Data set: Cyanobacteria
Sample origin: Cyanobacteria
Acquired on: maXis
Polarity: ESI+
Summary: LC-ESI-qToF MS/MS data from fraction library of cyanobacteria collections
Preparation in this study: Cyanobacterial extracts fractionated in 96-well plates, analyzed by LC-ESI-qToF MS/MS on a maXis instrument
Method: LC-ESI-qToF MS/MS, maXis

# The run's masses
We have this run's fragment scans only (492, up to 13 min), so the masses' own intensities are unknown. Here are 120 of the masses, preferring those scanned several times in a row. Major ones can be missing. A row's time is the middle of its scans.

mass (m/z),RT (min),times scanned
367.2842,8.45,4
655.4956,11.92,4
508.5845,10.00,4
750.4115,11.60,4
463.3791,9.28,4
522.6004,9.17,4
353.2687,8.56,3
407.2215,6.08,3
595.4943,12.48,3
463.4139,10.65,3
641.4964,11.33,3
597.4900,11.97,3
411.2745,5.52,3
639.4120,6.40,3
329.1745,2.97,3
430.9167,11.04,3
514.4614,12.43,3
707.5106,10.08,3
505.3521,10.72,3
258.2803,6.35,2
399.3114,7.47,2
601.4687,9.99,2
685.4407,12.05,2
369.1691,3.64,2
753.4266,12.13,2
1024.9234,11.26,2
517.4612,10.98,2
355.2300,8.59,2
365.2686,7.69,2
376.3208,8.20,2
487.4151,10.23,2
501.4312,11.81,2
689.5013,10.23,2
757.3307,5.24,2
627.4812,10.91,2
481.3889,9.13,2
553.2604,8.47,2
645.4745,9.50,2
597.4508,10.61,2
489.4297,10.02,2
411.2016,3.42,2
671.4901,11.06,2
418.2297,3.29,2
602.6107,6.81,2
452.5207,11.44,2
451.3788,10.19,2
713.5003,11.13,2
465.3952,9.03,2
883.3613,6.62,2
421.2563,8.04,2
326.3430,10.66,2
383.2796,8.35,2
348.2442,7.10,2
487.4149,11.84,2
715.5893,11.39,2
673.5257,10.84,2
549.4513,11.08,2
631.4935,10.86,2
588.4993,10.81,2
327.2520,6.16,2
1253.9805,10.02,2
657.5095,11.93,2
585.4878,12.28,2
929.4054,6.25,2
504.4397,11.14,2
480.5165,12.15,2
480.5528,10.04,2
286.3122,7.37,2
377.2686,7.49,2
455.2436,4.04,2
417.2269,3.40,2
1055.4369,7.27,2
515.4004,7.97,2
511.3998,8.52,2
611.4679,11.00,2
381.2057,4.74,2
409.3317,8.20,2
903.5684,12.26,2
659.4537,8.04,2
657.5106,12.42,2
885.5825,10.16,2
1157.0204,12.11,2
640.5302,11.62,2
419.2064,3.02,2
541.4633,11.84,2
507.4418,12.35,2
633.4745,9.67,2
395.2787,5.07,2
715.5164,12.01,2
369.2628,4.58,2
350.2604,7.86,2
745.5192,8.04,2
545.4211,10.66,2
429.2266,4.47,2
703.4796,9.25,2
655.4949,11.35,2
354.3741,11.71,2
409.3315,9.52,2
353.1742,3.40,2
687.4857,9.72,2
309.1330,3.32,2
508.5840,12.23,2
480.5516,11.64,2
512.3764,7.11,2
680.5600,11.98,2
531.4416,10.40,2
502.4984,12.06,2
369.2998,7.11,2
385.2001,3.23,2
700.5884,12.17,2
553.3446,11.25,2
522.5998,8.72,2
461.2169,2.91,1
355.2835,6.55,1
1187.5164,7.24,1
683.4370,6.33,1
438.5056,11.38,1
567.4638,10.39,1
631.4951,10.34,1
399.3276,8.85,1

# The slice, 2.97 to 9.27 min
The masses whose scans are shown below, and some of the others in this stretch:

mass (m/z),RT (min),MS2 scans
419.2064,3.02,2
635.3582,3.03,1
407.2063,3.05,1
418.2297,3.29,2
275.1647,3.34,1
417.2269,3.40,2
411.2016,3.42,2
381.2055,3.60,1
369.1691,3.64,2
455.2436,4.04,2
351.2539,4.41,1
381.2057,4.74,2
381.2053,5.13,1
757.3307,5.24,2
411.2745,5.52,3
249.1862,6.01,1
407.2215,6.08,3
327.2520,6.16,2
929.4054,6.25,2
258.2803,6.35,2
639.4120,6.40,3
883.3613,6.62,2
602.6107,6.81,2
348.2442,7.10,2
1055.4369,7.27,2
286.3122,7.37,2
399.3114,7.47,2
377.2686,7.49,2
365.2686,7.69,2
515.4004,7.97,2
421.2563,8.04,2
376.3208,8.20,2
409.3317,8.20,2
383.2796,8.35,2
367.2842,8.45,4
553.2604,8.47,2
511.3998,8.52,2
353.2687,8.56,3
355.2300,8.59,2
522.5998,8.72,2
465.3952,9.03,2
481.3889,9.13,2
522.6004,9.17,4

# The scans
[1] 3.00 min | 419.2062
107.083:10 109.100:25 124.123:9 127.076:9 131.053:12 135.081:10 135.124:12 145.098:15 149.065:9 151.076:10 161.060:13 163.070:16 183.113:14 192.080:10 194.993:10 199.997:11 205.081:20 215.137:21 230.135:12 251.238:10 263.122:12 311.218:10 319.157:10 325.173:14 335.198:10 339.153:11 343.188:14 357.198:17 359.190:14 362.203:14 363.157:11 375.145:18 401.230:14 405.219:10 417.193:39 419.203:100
Ion formula probably C21H32NaO7+. Another ion of the same compound would help confirm this. Confidence 0.72.
Fragment ions: m/z 419.203 precursor | m/z 375.145 C18H24NaO7+ loss of C3H8 | m/z 319.157 C18H23O5+ | m/z 263.122 C13H20NaO4+ | m/z 251.238 C17H31O+ | m/z 205.081 C10H14NaO3+ | m/z 161.060 C10H9O2+ | m/z 151.076 C9H11O2+ | m/z 135.081 C9H11O+ | m/z 127.076 C7H11O2+

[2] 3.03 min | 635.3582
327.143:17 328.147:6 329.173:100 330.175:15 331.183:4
Ion formula probably C36H52NaO8+. Confidence 0.64.

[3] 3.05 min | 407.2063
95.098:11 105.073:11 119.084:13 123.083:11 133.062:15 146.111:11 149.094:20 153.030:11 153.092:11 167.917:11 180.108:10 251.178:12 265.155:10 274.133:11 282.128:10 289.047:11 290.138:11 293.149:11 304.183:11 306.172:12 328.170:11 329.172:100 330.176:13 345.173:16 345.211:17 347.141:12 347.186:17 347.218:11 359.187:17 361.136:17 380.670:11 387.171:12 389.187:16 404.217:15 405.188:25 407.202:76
Ion formula probably C22H31O7+.

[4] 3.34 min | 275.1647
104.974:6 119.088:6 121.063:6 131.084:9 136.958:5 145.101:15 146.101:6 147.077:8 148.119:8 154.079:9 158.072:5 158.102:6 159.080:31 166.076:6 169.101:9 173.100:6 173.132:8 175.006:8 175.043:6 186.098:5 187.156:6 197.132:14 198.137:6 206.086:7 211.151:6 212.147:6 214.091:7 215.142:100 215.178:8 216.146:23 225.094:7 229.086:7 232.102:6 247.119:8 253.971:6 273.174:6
Ion formula probably C17H23O3+. Confidence 0.83.
Fragment ions: m/z 215.142 C15H19O+ loss of C2H4O2 | m/z 197.132 C15H17+ loss of C2H6O3 | m/z 173.132 C13H17+ | m/z 169.101 C13H13+ | m/z 159.080 C11H11O+ | m/z 145.101 C11H13+ | m/z 131.084 C10H11+ | m/z 121.063 C8H9O+

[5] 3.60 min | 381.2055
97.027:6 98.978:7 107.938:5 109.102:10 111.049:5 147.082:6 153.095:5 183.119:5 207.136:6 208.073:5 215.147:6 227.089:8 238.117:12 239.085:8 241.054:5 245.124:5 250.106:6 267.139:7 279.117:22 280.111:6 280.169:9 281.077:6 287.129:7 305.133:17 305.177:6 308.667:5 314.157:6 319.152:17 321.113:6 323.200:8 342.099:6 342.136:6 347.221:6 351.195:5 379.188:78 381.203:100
Ion formula probably C22H30NaO4+. Another ion of the same compound would help confirm this.

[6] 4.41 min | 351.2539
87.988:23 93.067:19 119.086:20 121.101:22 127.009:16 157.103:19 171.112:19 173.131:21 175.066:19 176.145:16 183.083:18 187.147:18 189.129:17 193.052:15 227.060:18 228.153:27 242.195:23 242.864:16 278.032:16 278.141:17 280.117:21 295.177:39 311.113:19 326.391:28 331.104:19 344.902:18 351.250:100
Ion formula probably C21H35O4+. Some main peaks are unassigned, so the spectrum may be mixed.

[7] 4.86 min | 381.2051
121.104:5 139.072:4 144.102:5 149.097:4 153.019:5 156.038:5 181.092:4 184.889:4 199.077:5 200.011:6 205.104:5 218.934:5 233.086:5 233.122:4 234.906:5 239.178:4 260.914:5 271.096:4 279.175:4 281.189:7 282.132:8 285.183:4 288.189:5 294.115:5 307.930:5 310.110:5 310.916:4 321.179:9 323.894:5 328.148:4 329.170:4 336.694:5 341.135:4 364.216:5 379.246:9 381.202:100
Ion formula probably C22H30NaO4+. Another ion of the same compound would help confirm this.

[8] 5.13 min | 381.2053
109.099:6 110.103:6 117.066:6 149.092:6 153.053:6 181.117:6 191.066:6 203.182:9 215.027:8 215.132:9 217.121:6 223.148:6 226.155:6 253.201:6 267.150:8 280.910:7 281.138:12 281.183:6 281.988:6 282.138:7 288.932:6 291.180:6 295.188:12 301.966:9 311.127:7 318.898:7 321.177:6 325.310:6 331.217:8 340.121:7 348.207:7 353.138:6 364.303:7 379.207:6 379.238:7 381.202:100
Ion formula probably C22H30NaO4+. Another ion of the same compound would help confirm this.

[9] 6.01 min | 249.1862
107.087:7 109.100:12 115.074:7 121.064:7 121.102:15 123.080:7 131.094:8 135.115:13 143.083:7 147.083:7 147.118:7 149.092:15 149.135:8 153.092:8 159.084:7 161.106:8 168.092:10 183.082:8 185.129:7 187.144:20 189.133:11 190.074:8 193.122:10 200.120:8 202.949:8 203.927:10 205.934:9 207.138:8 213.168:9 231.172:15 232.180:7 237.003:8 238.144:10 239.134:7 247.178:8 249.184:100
Ion formula probably C16H25O2+.

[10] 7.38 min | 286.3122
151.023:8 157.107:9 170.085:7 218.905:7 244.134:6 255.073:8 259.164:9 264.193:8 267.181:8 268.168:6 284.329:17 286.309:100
Ion formula probably C18H40NO+. A better scan would help confirm this.

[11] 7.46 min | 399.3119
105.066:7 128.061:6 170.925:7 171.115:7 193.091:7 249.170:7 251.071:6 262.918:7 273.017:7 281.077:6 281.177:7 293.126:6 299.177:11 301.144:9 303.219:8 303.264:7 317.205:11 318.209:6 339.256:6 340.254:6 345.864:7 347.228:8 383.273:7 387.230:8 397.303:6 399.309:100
Ion formula probably C21H44NaO5+. Another ion of the same compound would help confirm this.

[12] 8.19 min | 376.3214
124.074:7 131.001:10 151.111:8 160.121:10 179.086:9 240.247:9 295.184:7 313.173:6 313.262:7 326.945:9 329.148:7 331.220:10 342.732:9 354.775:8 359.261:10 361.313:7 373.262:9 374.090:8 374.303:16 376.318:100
The ion is C24H42NO2+. A better scan would help confirm this.

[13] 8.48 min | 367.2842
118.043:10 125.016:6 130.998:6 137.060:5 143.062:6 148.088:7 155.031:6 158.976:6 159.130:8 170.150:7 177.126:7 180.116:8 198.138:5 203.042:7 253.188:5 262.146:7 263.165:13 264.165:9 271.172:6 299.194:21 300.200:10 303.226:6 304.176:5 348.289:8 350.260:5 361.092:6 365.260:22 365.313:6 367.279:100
Ion formula probably C22H39O4+. Another ion of the same compound would help confirm this.

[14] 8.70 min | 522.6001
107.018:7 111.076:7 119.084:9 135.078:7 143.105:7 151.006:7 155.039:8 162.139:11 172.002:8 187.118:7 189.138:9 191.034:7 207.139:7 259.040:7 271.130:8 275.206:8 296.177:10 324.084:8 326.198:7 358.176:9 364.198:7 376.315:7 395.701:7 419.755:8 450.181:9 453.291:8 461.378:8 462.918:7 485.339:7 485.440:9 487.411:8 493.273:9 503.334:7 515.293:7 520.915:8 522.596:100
Ion formula probably C36H76N+. A better scan would help confirm this.

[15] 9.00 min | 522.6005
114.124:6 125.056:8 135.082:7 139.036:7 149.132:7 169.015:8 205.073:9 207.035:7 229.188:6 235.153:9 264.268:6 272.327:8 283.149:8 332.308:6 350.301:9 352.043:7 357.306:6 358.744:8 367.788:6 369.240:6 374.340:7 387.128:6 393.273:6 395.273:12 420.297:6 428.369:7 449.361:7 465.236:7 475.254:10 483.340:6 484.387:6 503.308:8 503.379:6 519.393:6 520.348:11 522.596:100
Ion formula probably C36H76N+. A better scan would help confirm this.

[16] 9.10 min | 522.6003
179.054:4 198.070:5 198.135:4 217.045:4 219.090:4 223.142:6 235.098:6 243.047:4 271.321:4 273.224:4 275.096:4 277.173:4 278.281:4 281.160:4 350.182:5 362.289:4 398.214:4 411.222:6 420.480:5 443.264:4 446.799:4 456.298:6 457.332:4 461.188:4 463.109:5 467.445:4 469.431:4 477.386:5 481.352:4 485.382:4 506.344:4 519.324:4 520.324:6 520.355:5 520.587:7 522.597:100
Ion formula probably C36H76N+. A better scan would help confirm this.

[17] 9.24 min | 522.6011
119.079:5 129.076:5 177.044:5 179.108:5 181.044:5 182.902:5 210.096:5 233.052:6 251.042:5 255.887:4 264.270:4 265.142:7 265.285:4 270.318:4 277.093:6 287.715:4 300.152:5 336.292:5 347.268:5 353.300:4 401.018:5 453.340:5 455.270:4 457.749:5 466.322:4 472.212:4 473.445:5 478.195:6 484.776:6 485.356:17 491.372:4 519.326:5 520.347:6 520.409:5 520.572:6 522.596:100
Ion formula probably C36H76N+. A better scan would help confirm this.

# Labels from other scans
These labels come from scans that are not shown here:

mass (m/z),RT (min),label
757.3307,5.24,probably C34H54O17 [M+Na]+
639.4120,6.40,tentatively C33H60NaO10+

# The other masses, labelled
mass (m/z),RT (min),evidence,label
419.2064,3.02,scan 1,tentatively C21H32NaO7+
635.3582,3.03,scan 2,tentatively C36H52NaO8+
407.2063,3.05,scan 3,tentatively C22H31O7+
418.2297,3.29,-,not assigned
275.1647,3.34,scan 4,tentatively C17H23O3+
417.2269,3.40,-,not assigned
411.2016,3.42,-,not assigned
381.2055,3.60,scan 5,tentatively C22H30NaO4+
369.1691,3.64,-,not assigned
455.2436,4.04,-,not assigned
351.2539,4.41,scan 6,tentatively C21H35O4+ (the spectrum may be mixed)
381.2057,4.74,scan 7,tentatively C22H30NaO4+
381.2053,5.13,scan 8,tentatively C22H30NaO4+
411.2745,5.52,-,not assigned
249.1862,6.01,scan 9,tentatively C16H25O2+
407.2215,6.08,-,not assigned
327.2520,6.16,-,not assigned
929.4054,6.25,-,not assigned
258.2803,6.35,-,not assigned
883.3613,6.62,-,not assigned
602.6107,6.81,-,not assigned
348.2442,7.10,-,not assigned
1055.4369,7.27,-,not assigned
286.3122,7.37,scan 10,tentatively C18H40NO+
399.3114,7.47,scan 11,tentatively C21H44NaO5+
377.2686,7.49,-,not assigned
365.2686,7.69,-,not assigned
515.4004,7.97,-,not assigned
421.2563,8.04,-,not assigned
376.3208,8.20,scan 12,probably C24H42NO2+
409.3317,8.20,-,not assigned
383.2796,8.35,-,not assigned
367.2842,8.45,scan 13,tentatively C22H39O4+
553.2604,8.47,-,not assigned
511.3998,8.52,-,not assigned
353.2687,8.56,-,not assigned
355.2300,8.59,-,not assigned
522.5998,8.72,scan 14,tentatively C36H76N+
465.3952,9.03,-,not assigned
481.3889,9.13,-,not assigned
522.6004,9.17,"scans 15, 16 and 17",tentatively C36H76N+